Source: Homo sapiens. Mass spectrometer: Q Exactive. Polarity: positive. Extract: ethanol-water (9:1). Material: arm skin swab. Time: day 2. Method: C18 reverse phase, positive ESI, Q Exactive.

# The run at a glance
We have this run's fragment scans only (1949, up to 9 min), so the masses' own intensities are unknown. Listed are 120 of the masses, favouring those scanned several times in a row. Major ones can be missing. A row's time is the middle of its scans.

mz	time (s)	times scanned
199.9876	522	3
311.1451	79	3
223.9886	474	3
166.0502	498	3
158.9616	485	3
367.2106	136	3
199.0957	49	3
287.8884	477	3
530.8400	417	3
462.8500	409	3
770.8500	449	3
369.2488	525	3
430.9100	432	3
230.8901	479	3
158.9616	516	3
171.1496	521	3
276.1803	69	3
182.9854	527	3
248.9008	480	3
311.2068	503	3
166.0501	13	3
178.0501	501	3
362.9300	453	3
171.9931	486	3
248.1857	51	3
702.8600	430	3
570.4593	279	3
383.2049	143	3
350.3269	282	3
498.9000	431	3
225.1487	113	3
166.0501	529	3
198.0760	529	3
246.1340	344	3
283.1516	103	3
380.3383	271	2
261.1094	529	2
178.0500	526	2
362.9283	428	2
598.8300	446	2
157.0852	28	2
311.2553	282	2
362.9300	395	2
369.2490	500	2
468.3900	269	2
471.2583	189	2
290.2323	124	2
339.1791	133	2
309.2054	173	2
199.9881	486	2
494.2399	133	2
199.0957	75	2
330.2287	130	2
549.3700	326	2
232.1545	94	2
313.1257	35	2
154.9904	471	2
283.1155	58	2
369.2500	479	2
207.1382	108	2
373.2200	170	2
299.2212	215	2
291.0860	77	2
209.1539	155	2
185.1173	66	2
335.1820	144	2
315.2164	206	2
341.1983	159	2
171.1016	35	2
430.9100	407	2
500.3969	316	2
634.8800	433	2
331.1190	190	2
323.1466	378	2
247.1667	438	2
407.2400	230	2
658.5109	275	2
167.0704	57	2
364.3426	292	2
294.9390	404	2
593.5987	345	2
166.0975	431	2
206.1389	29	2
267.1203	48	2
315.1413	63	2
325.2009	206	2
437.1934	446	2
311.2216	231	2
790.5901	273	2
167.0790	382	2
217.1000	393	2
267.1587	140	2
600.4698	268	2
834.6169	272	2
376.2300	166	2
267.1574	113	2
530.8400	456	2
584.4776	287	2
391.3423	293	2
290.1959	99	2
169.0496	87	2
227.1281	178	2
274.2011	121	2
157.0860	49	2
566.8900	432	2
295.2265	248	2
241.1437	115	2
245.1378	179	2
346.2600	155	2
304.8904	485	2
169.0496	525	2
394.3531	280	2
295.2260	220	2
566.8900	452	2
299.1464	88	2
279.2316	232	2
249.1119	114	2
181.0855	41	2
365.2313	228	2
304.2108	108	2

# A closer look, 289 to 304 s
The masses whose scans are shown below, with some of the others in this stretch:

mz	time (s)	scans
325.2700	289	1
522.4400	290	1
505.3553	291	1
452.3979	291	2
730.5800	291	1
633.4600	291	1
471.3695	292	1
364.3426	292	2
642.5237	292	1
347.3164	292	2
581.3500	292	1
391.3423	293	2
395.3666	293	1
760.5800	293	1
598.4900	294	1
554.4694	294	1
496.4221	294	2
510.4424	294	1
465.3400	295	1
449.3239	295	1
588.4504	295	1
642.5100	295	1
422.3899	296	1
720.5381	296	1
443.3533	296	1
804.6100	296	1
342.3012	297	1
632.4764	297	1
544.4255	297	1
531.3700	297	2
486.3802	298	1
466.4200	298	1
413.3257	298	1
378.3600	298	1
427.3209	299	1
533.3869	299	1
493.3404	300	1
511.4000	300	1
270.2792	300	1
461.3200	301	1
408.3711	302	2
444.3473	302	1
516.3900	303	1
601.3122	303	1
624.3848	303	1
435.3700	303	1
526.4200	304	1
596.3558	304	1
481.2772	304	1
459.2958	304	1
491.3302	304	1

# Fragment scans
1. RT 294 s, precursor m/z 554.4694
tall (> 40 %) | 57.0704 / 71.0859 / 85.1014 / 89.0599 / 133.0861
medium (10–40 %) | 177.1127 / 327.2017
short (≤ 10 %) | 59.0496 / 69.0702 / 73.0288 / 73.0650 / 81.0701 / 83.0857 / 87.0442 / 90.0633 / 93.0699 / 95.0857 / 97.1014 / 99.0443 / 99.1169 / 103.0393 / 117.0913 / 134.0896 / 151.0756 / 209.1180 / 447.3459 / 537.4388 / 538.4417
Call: Low-mass fragments fit 103.0393 C4H7O3+, 97.1014 C7H13+, 95.0857 C7H11+, 89.0599 C4H9O2+, 87.0442 C4H7O2+, 85.1014 C6H13+, 83.0857 C6H11+, 81.0701 C6H9+, 73.0288 C3H5O2+, 71.0859 C5H11+, 69.0702 C5H9+, 59.0496 C3H7O+, 57.0704 C4H9+.

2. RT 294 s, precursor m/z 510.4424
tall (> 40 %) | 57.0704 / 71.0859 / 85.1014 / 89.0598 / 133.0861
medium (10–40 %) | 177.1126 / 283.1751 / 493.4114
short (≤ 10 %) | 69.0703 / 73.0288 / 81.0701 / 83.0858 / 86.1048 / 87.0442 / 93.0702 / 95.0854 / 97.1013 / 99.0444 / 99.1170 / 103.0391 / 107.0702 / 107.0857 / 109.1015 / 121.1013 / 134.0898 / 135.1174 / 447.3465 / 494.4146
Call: Low-mass fragments fit 109.1015 C8H13+, 103.0391 C4H7O3+, 95.0854 C7H11+, 89.0598 C4H9O2+, 87.0442 C4H7O2+, 85.1014 C6H13+, 83.0858 C6H11+, 81.0701 C6H9+, 73.0288 C3H5O2+, 71.0859 C5H11+, 69.0703 C5H9+, 57.0704 C4H9+.

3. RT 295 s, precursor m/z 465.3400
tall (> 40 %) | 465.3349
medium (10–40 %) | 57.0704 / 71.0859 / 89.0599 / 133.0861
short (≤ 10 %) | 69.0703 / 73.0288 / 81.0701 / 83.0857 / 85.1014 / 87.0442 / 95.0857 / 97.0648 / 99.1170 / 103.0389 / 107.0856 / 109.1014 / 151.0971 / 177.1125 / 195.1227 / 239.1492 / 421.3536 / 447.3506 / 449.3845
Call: Low-mass fragments fit 103.0389 C4H7O3+, 99.1170 C7H15+, 95.0857 C7H11+, 89.0599 C4H9O2+, 87.0442 C4H7O2+, 85.1014 C6H13+, 83.0857 C6H11+, 81.0701 C6H9+, 71.0859 C5H11+, 57.0704 C4H9+. Candidate ion formulas, none certain: C24H49O8+, score 0.15.

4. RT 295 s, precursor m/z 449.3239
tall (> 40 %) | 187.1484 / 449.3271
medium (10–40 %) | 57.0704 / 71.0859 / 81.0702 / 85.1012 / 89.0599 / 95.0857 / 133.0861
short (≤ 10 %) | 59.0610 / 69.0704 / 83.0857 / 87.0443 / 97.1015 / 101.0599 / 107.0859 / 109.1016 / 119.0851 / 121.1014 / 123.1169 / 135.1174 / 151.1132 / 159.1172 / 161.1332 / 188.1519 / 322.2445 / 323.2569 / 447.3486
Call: C25H46NaO5+; most likely C25H46O5 as [M+Na]+. No structure assigned. This scan alone may not settle the call. Confidence 0.72.
Annotated peaks:
  m/z 449.3271 C25H46NaO5+ precursor
  m/z 187.1484 C14H19+
  m/z 161.1332 C12H17+
  m/z 159.1172 C12H15+
  m/z 151.1132 C10H15O+
  m/z 135.1174 C10H15+
  m/z 123.1169 C9H15+
  m/z 119.0851 C9H11+
  m/z 109.1016 C8H13+
  m/z 107.0859 C8H11+
  m/z 101.0599 C5H9O2+
  m/z 97.1015 C7H13+
  m/z 95.0857 C7H11+
  m/z 87.0443 C4H7O2+
  m/z 85.1012 C6H13+
  m/z 83.0857 C6H11+
  m/z 81.0702 C6H9+
  m/z 71.0859 C5H11+
  m/z 69.0704 C5H9+
  m/z 57.0704 C4H9+

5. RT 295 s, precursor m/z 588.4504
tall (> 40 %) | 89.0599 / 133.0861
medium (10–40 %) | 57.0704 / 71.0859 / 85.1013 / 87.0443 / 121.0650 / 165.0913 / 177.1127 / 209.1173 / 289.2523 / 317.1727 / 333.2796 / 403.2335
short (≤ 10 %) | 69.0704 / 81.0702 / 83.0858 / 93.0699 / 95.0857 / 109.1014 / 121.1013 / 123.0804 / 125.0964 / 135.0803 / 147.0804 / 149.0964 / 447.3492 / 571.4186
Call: Tentatively CCCCCCCCCCCCc1ccc(OCCOCCOCCOCCOCCOCCOCCO)cc1 or a related isomer (C32H58O8, [M+NH4]+). Confidence 0.52.
Ranked candidates for C32H58O8 [M+NH4]+:
  CCCCCCCCCCCCc1ccc(OCCOCCOCCOCCOCCOCCOCCO)cc1 0.09
  CCCCCCCCCCC(C)c1ccc(OCCOCCOCCOCCOCCOCCOCCO)cc1 (in silico) 0.03
  not listed 0.88
Annotated peaks:
  m/z 571.4186 C32H59O8+ loss of NH3
  m/z 403.2335 C20H35O8+
  m/z 289.2523 C20H33O+
  m/z 209.1173 C12H17O3+
  m/z 165.0913 C10H13O2+
  m/z 149.0964 C10H13O+
  m/z 147.0804 C10H11O+
  m/z 121.0650 C8H9O+
  m/z 109.1014 C8H13+
  m/z 95.0857 C7H11+
  m/z 93.0699 C7H9+
  m/z 87.0443 C4H7O2+
  m/z 85.1013 C6H13+
  m/z 83.0858 C6H11+
  m/z 81.0702 C6H9+
  m/z 71.0859 C5H11+
  m/z 69.0704 C5H9+
  m/z 57.0704 C4H9+

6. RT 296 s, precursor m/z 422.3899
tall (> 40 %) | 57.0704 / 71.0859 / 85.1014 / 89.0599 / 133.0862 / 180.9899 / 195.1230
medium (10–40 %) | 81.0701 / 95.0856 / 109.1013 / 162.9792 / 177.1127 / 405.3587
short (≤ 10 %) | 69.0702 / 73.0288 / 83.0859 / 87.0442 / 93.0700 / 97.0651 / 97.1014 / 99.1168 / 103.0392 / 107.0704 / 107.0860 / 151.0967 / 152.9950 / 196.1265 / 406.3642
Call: Low-mass fragments fit 109.1013 C8H13+, 107.0860 C8H11+, 107.0704 C4H11O3+, 103.0392 C4H7O3+, 99.1168 C7H15+, 97.1014 C7H13+, 95.0856 C7H11+, 93.0700 C7H9+, 89.0599 C4H9O2+, 87.0442 C4H7O2+, 85.1014 C6H13+, 83.0859 C6H11+, 81.0701 C6H9+, 73.0288 C3H5O2+, 71.0859 C5H11+, 69.0702 C5H9+, 57.0704 C4H9+.

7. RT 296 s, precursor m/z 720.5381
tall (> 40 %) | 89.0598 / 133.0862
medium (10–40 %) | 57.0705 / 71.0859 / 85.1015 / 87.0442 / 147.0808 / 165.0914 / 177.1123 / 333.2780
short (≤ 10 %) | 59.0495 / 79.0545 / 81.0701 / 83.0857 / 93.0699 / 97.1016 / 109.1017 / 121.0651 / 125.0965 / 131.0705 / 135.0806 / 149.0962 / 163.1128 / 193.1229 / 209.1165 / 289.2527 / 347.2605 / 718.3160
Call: Low-mass fragments fit 89.0598 C4H9O2+, 87.0442 C4H7O2+, 85.1015 C6H13+, 71.0859 C5H11+, 57.0705 C4H9+.

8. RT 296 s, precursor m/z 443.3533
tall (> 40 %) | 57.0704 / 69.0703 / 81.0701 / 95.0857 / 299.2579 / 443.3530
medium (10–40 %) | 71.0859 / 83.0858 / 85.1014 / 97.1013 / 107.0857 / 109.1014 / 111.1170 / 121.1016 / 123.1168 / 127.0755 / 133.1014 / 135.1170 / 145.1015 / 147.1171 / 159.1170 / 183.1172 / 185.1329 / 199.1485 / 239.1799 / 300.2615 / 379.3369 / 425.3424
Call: The ion is C29H47O3+. Confidence 0.97. Likely class: Steroids and steroid derivatives. This scan alone may not settle the call.
Annotated peaks:
  m/z 443.3530 C29H47O3+ precursor
  m/z 425.3424 C29H45O2+ loss of H2O
  m/z 379.3369 C28H43+ loss of CH2O2 + H2O
  m/z 299.2579 C18H35O3+
  m/z 239.1799 C18H23+
  m/z 199.1485 C15H19+
  m/z 185.1329 C14H17+
  m/z 183.1172 C14H15+
  m/z 159.1170 C12H15+
  m/z 147.1171 C11H15+
  m/z 145.1015 C11H13+
  m/z 135.1170 C10H15+
  m/z 133.1014 C10H13+
  m/z 127.0755 C7H11O2+
  m/z 123.1168 C9H15+
  m/z 111.1170 C8H15+
  m/z 109.1014 C8H13+
  m/z 107.0857 C8H11+
  m/z 97.1013 C7H13+
  m/z 95.0857 C7H11+
  m/z 85.1014 C6H13+
  m/z 83.0858 C6H11+
  m/z 81.0701 C6H9+
  m/z 71.0859 C5H11+
  m/z 69.0703 C5H9+
  m/z 57.0704 C4H9+

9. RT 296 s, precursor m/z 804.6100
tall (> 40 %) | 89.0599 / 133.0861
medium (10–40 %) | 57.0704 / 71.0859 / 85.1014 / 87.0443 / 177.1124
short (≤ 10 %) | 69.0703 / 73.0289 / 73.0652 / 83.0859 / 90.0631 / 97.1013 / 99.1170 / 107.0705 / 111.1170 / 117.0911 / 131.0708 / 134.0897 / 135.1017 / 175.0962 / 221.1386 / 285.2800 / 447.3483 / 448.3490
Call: Tentatively CCCCCCCCCCCCCCOCCOCCOCCOCCOCCOCCOCCOCCOCCOCCOCCOCCOCCO or a related isomer (C40H82O14, [M+NH4]+). Confidence 0.52. Likely class: Organooxygen compounds.
Annotated peaks:
  m/z 177.1124 C8H17O4+
  m/z 133.0861 C6H13O3+
  m/z 117.0911 C6H13O2+
  m/z 97.1013 C7H13+
  m/z 89.0599 C4H9O2+
  m/z 87.0443 C4H7O2+
  m/z 85.1014 C6H13+
  m/z 73.0652 C4H9O+
  m/z 71.0859 C5H11+
  m/z 57.0704 C4H9+

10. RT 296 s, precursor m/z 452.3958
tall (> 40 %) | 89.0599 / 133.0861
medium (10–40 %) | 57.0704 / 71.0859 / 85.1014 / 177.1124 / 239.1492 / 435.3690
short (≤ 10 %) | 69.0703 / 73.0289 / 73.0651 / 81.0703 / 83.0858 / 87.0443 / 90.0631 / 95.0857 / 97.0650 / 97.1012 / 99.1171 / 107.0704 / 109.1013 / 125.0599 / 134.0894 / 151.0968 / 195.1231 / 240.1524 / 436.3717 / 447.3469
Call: Tentatively CCCCCCCCCCCCCCOCCOCCOCCOCCOCCO or a related isomer (C24H50O6, [M+NH4]+). Confidence 0.55. Likely class: Organooxygen compounds.
Annotated peaks:
  m/z 435.3690 C24H51O6+ loss of NH3
  m/z 239.1492 C10H23O6+
  m/z 151.0968 C6H15O4+
  m/z 95.0857 C7H11+
  m/z 85.1014 C6H13+
  m/z 71.0859 C5H11+
  m/z 69.0703 C5H9+
  m/z 57.0704 C4H9+

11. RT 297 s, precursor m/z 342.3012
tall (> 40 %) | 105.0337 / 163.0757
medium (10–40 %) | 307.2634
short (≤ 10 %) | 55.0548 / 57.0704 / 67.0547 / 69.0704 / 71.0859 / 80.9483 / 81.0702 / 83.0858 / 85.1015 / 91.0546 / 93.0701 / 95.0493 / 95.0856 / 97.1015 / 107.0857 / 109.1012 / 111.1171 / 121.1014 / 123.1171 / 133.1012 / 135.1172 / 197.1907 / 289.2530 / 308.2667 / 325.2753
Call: Tentative composition C20H40NO3+.

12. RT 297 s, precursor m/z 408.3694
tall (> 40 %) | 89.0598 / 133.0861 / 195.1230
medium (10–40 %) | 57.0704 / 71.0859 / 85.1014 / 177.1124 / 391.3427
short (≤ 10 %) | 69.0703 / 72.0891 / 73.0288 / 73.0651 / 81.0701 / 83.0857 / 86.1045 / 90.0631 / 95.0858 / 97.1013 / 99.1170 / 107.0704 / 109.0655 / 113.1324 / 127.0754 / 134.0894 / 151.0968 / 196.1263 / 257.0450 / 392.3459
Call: Tentatively 2-[2-[2-(2-tetradecoxyethoxy)ethoxy]ethoxy]ethanol, CCCCCCCCCCCCCCOCCOCCOCCOCCO or a related isomer (C22H46O5, [M+NH4]+). Confidence 0.69. Likely class: Organooxygen compounds.
Annotated peaks:
  m/z 391.3427 C22H47O5+ loss of NH3
  m/z 195.1230 C8H19O5+
  m/z 151.0968 C6H15O4+
  m/z 107.0704 C4H11O3+
  m/z 85.1014 C6H13+
  m/z 71.0859 C5H11+
  m/z 57.0704 C4H9+

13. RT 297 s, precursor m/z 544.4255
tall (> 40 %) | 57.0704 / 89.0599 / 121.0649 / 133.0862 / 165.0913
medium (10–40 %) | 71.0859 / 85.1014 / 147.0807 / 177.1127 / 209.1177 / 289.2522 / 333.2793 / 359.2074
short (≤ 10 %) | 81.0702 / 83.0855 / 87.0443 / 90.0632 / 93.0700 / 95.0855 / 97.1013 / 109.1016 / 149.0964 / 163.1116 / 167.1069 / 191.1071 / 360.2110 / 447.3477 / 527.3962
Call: C30H58NO7+; most likely C30H54O7 as [M+NH4]+. No structure assigned. This scan alone may not settle the call. Confidence 0.73.
Annotated peaks:
  m/z 527.3962 C30H55O7+ loss of NH3
  m/z 447.3477 C28H47O4+
  m/z 359.2074 C18H31O7+
  m/z 289.2522 C20H33O+
  m/z 209.1177 C12H17O3+
  m/z 191.1071 C12H15O2+
  m/z 167.1069 C10H15O2+
  m/z 165.0913 C10H13O2+
  m/z 163.1116 C11H15O+
  m/z 149.0964 C10H13O+
  m/z 147.0807 C10H11O+
  m/z 121.0649 C8H9O+
  m/z 109.1016 C8H13+
  m/z 97.1013 C7H13+
  m/z 95.0855 C7H11+
  m/z 93.0700 C7H9+
  m/z 87.0443 C4H7O2+
  m/z 85.1014 C6H13+
  m/z 83.0855 C6H11+
  m/z 81.0702 C6H9+
  m/z 71.0859 C5H11+
  m/z 57.0704 C4H9+

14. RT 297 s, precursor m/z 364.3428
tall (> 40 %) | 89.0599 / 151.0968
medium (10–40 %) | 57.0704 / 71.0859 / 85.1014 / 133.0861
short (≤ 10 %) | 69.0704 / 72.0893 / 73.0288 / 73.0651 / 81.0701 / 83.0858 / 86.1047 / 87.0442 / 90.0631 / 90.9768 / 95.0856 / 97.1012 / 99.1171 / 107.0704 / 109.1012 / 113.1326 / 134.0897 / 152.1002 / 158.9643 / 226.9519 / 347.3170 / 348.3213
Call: [M+NH4]+ of C20H42O4; probably 2-[2-(2-tetradecoxyethoxy)ethoxy]ethanol, CCCCCCCCCCCCCCOCCOCCOCCO or a near isomer. Confidence 0.70. Likely class: Organooxygen compounds.
Annotated peaks:
  m/z 347.3170 C20H43O4+ loss of NH3
  m/z 151.0968 C6H15O4+
  m/z 107.0704 C4H11O3+
  m/z 85.1014 C6H13+
  m/z 71.0859 C5H11+
  m/z 57.0704 C4H9+

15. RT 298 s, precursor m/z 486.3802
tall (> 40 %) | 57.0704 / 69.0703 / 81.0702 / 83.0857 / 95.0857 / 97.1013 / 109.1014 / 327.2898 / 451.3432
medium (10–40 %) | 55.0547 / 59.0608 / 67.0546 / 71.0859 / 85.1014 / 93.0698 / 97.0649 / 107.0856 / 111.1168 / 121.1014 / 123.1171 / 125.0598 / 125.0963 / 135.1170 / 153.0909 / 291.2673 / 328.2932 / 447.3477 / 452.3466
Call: Tentative composition C27H52NO6+. Confidence 0.59.
Annotated peaks:
  m/z 451.3432 C27H47O5+ loss of H2O + NH3
  m/z 327.2898 C20H39O3+
  m/z 291.2673 C20H35O+
  m/z 153.0909 C9H13O2+
  m/z 135.1170 C10H15+
  m/z 125.0598 C7H9O2+
  m/z 123.1171 C9H15+
  m/z 111.1168 C8H15+
  m/z 109.1014 C8H13+
  m/z 107.0856 C8H11+
  m/z 97.1013 C7H13+
  m/z 97.0649 C6H9O+
  m/z 95.0857 C7H11+
  m/z 93.0698 C7H9+
  m/z 85.1014 C6H13+
  m/z 83.0857 C6H11+
  m/z 81.0702 C6H9+
  m/z 71.0859 C5H11+
  m/z 69.0703 C5H9+
  m/z 67.0546 C5H7+
  m/z 57.0704 C4H9+
  m/z 55.0547 C4H7+

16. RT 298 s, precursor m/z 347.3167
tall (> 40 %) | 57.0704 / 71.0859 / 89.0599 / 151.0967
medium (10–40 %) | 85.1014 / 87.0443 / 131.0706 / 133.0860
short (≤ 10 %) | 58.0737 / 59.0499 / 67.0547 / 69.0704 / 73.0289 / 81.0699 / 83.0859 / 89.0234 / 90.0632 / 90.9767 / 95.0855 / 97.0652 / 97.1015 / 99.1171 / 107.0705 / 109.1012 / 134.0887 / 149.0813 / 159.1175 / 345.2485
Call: Appears at about the same time as scan 14, and the two masses fit one molecule, C20H42O4, as [M+NH4]+ there and [M+H]+ here. Tentatively 2-[2-(2-tetradecoxyethoxy)ethoxy]ethanol, CCCCCCCCCCCCCCOCCOCCOCCO or a related isomer (C20H42O4, [M+H]+). Confidence 0.69. Likely class: Organooxygen compounds.
Annotated peaks:
  m/z 151.0967 C6H15O4+
  m/z 131.0706 C6H11O3+
  m/z 107.0705 C4H11O3+
  m/z 87.0443 C4H7O2+
  m/z 85.1014 C6H13+
  m/z 71.0859 C5H11+
  m/z 69.0704 C5H9+
  m/z 57.0704 C4H9+

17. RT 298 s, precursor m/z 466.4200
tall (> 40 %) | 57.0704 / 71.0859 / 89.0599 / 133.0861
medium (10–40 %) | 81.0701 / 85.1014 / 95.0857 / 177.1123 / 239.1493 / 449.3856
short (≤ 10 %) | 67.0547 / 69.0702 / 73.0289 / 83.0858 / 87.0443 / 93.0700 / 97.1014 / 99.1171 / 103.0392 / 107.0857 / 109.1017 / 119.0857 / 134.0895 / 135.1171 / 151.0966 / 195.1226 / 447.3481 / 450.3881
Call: Low-mass fragments fit 135.1171 C10H15+, 109.1017 C8H13+, 103.0392 C4H7O3+, 97.1014 C7H13+, 95.0857 C7H11+, 89.0599 C4H9O2+, 87.0443 C4H7O2+, 85.1014 C6H13+, 83.0858 C6H11+, 81.0701 C6H9+, 73.0289 C3H5O2+, 71.0859 C5H11+, 69.0702 C5H9+, 67.0547 C5H7+, 57.0704 C4H9+.

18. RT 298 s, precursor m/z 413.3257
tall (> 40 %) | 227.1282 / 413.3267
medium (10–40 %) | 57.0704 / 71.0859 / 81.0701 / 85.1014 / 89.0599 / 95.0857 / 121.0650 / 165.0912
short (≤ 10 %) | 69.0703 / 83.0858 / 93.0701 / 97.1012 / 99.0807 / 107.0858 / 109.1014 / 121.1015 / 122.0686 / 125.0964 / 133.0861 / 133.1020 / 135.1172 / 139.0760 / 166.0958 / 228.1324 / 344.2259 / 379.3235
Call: Comes out with scan 12, and together they fit one molecule, C22H46O5, as [M+NH4]+ there and [M+Na]+ here. Going by this scan only: Tentative composition C24H45O5+. Another ion of the same compound would help confirm this. Confidence 0.79.
Annotated peaks:
  m/z 413.3267 C24H45O5+ precursor
  m/z 227.1282 C12H19O4+
  m/z 165.0912 C10H13O2+
  m/z 139.0760 C8H11O2+
  m/z 135.1172 C10H15+
  m/z 133.1020 C10H13+
  m/z 121.0650 C8H9O+
  m/z 109.1014 C8H13+
  m/z 107.0858 C8H11+
  m/z 99.0807 C6H11O+
  m/z 97.1012 C7H13+
  m/z 95.0857 C7H11+
  m/z 93.0701 C7H9+
  m/z 85.1014 C6H13+
  m/z 83.0858 C6H11+
  m/z 81.0701 C6H9+
  m/z 71.0859 C5H11+
  m/z 69.0703 C5H9+
  m/z 57.0704 C4H9+

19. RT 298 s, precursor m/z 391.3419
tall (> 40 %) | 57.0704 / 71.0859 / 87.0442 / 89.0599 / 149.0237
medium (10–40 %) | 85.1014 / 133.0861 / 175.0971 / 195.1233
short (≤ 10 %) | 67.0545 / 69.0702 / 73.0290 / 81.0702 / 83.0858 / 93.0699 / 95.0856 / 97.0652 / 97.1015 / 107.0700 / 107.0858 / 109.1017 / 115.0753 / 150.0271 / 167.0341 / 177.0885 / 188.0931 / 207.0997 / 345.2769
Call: C22H47O5+; most likely C22H46O5 as [M+H]+. No structure assigned. Confidence 0.95. Likely class: Organooxygen compounds.
Ranked candidates for C22H46O5 [M+H]+:
  2-[2-[2-(2-tetradecoxyethoxy)ethoxy]ethoxy]ethanol, CCCCCCCCCCCCCCOCCOCCOCCOCCO 0.46
  not listed 0.54
Annotated peaks:
  m/z 195.1233 C8H19O5+
  m/z 175.0971 C8H15O4+
  m/z 93.0699 C7H9+
  m/z 87.0442 C4H7O2+
  m/z 85.1014 C6H13+
  m/z 81.0702 C6H9+
  m/z 71.0859 C5H11+
  m/z 69.0702 C5H9+
  m/z 57.0704 C4H9+

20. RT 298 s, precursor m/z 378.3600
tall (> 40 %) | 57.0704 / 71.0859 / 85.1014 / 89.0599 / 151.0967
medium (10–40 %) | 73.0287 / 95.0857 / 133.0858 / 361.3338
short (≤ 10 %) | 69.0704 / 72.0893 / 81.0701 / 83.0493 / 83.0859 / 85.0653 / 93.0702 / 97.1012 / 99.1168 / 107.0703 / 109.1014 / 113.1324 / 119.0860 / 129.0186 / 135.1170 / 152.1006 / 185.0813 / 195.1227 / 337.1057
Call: C21H48NO4+; most likely C21H44O4 as [M+NH4]+. No structure assigned. This scan alone may not settle the call. Confidence 0.71.
Ranked candidates for C21H44O4 [M+NH4]+:
  2-[2-(2-pentadecoxyethoxy)ethoxy]ethanol, CCCCCCCCCCCCCCCOCCOCCOCCO 0.43
  not listed 0.57
Annotated peaks:
  m/z 361.3338 C21H45O4+ loss of NH3
  m/z 151.0967 C6H15O4+
  m/z 109.1014 C8H13+
  m/z 107.0703 C4H11O3+
  m/z 95.0857 C7H11+
  m/z 85.1014 C6H13+
  m/z 83.0859 C6H11+
  m/z 81.0701 C6H9+
  m/z 73.0287 C3H5O2+
  m/z 71.0859 C5H11+
  m/z 57.0704 C4H9+

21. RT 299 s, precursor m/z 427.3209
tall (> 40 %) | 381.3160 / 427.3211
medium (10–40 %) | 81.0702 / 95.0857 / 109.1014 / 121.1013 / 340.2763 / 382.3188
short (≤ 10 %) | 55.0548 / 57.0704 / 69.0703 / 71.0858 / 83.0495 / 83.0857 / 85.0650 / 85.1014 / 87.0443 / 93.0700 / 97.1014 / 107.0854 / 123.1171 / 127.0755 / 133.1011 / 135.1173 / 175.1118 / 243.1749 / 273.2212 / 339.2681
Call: Tentative composition C28H43O3+. This scan alone may not settle the call. Confidence 0.81.
Annotated peaks:
  m/z 427.3211 C28H43O3+ precursor
  m/z 381.3160 C27H41O+ loss of CH2O2
  m/z 340.2763 C24H36O+•
  m/z 339.2681 C24H35O+ loss of C4H8O2
  m/z 273.2212 C19H29O+
  m/z 243.1749 C17H23O+
  m/z 175.1118 C12H15O+
  m/z 135.1173 C10H15+
  m/z 133.1011 C10H13+
  m/z 127.0755 C7H11O2+
  m/z 123.1171 C9H15+
  m/z 109.1014 C8H13+
  m/z 107.0854 C8H11+
  m/z 97.1014 C7H13+
  m/z 95.0857 C7H11+
  m/z 93.0700 C7H9+
  m/z 87.0443 C4H7O2+
  m/z 85.1014 C6H13+
  m/z 85.0650 C5H9O+
  m/z 83.0857 C6H11+
  m/z 83.0495 C5H7O+
  m/z 81.0702 C6H9+
  m/z 71.0858 C5H11+
  m/z 69.0703 C5H9+
  m/z 57.0704 C4H9+
  m/z 55.0548 C4H7+

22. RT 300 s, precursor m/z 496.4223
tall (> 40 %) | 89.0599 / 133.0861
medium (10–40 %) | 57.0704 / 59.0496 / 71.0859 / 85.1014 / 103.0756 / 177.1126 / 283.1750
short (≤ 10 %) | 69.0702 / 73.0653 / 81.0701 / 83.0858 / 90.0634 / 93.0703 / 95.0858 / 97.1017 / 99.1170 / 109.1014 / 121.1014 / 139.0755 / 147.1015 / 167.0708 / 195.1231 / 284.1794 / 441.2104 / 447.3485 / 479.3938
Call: Tentatively 3,6,9,12,15,18-Hexaoxadotriacontan-1-ol, CCCCCCCCCCCCCCOCCOCCOCCOCCOCCOCCO or a related isomer (C26H54O7, [M+NH4]+). Confidence 0.55.
Annotated peaks:
  m/z 479.3938 C26H55O7+ loss of NH3
  m/z 283.1750 C12H27O7+
  m/z 147.1015 C7H15O3+
  m/z 139.0755 C8H11O2+
  m/z 109.1014 C8H13+
  m/z 103.0756 C5H11O2+
  m/z 97.1017 C7H13+
  m/z 95.0858 C7H11+
  m/z 85.1014 C6H13+
  m/z 83.0858 C6H11+
  m/z 81.0701 C6H9+
  m/z 71.0859 C5H11+
  m/z 69.0702 C5H9+
  m/z 59.0496 C3H7O+
  m/z 57.0704 C4H9+

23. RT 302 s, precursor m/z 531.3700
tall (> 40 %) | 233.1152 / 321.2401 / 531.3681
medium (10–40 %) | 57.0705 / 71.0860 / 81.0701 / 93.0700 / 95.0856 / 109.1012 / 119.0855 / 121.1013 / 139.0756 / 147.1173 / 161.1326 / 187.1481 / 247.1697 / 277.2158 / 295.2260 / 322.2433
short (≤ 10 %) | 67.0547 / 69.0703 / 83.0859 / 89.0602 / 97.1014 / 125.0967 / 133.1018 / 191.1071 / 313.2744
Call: Tentative composition C30H52NaO6+. Another ion of the same compound would help confirm this. Confidence 0.62.
Annotated peaks:
  m/z 531.3681 C30H52NaO6+ precursor
  m/z 321.2401 C18H34NaO3+
  m/z 313.2744 C19H37O3+
  m/z 247.1697 C16H23O2+
  m/z 233.1152 C12H18NaO3+
  m/z 191.1071 C12H15O2+
  m/z 187.1481 C14H19+
  m/z 161.1326 C12H17+
  m/z 147.1173 C11H15+
  m/z 139.0756 C8H11O2+
  m/z 133.1018 C10H13+
  m/z 119.0855 C9H11+
  m/z 109.1012 C8H13+
  m/z 97.1014 C7H13+
  m/z 95.0856 C7H11+
  m/z 93.0700 C7H9+
  m/z 83.0859 C6H11+
  m/z 81.0701 C6H9+
  m/z 71.0860 C5H11+
  m/z 69.0703 C5H9+
  m/z 67.0547 C5H7+
  m/z 57.0705 C4H9+

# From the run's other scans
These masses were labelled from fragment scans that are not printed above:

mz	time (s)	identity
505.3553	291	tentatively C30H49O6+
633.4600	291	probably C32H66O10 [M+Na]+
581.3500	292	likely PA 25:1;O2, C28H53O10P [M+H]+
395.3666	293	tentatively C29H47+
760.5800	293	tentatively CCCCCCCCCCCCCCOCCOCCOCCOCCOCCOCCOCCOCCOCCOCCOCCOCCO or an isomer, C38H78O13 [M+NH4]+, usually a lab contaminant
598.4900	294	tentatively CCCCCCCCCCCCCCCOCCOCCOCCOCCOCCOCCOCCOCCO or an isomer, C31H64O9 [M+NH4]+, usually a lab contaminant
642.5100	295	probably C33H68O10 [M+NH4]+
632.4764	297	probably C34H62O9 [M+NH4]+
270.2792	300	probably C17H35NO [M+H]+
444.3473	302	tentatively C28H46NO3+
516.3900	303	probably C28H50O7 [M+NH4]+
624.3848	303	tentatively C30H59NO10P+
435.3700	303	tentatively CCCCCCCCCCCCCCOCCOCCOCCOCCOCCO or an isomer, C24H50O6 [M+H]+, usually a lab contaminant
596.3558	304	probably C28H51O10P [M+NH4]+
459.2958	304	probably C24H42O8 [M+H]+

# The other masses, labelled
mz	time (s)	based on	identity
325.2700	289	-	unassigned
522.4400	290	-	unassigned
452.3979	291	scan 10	tentatively CCCCCCCCCCCCCCOCCOCCOCCOCCOCCO or an isomer, C24H50O6 [M+NH4]+, usually a lab contaminant
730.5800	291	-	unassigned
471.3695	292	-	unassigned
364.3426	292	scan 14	likely 2-[2-(2-tetradecoxyethoxy)ethoxy]ethanol or an isomer, C20H42O4 [M+NH4]+, usually a lab contaminant
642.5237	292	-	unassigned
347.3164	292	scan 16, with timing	probably [M+H]+ of the molecule that gives 364.3426 (likely 2-[2-(2-tetradecoxyethoxy)ethoxy]ethanol or an isomer), usually a lab contaminant
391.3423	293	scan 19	probably C22H46O5 [M+H]+
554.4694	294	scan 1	unassigned
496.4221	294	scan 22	tentatively 3,6,9,12,15,18-Hexaoxadotriacontan-1-ol or an isomer, C26H54O7 [M+NH4]+, usually a lab contaminant
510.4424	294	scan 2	unassigned
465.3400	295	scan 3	unassigned
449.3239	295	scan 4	probably C25H46O5 [M+Na]+
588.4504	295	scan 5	tentatively CCCCCCCCCCCCc1ccc(OCCOCCOCCOCCOCCOCCOCCO)cc1 or an isomer, C32H58O8 [M+NH4]+, usually a lab contaminant
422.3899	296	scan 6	unassigned
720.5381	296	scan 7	unassigned
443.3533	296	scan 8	probably C29H47O3+
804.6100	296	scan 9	tentatively CCCCCCCCCCCCCCOCCOCCOCCOCCOCCOCCOCCOCCOCCOCCOCCOCCOCCO or an isomer, C40H82O14 [M+NH4]+, usually a lab contaminant
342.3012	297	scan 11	tentatively C20H40NO3+
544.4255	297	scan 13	probably C30H54O7 [M+NH4]+
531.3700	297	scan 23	tentatively C30H52NaO6+
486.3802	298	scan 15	tentatively C27H52NO6+
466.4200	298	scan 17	unassigned
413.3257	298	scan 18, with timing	tentatively C24H45O5+, though it may just be [M+Na]+ of the molecule that gives 408.3711 (C22H46O5), usually a lab contaminant
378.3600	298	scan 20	probably C21H44O4 [M+NH4]+
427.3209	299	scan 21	tentatively C28H43O3+
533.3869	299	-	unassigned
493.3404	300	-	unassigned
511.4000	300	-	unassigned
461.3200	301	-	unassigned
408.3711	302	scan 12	tentatively 2-[2-[2-(2-tetradecoxyethoxy)ethoxy]ethoxy]ethanol or an isomer, C22H46O5 [M+NH4]+, usually a lab contaminant
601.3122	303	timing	probably [M+Na]+ of the molecule that gives 596.3558 (C28H51O10P)
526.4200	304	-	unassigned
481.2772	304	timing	probably [M+Na]+ of the molecule that gives 459.2958 (C24H42O8)
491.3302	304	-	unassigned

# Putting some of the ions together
- At 292 s, 2 masses probably come from one molecule, likely 2-[2-(2-tetradecoxyethoxy)ethoxy]ethanol or an isomer (C20H42O4), usually a lab contaminant: 364.3426 [M+NH4]+ and 347.3164 [M+H]+.
- At 304 s, 2 masses probably come from one molecule, C28H51O10P: 596.3558 [M+NH4]+ and 601.3122 [M+Na]+.
- At 304 s, 2 masses probably come from one molecule, C24H42O8: 459.2958 [M+H]+ and 481.2772 [M+Na]+.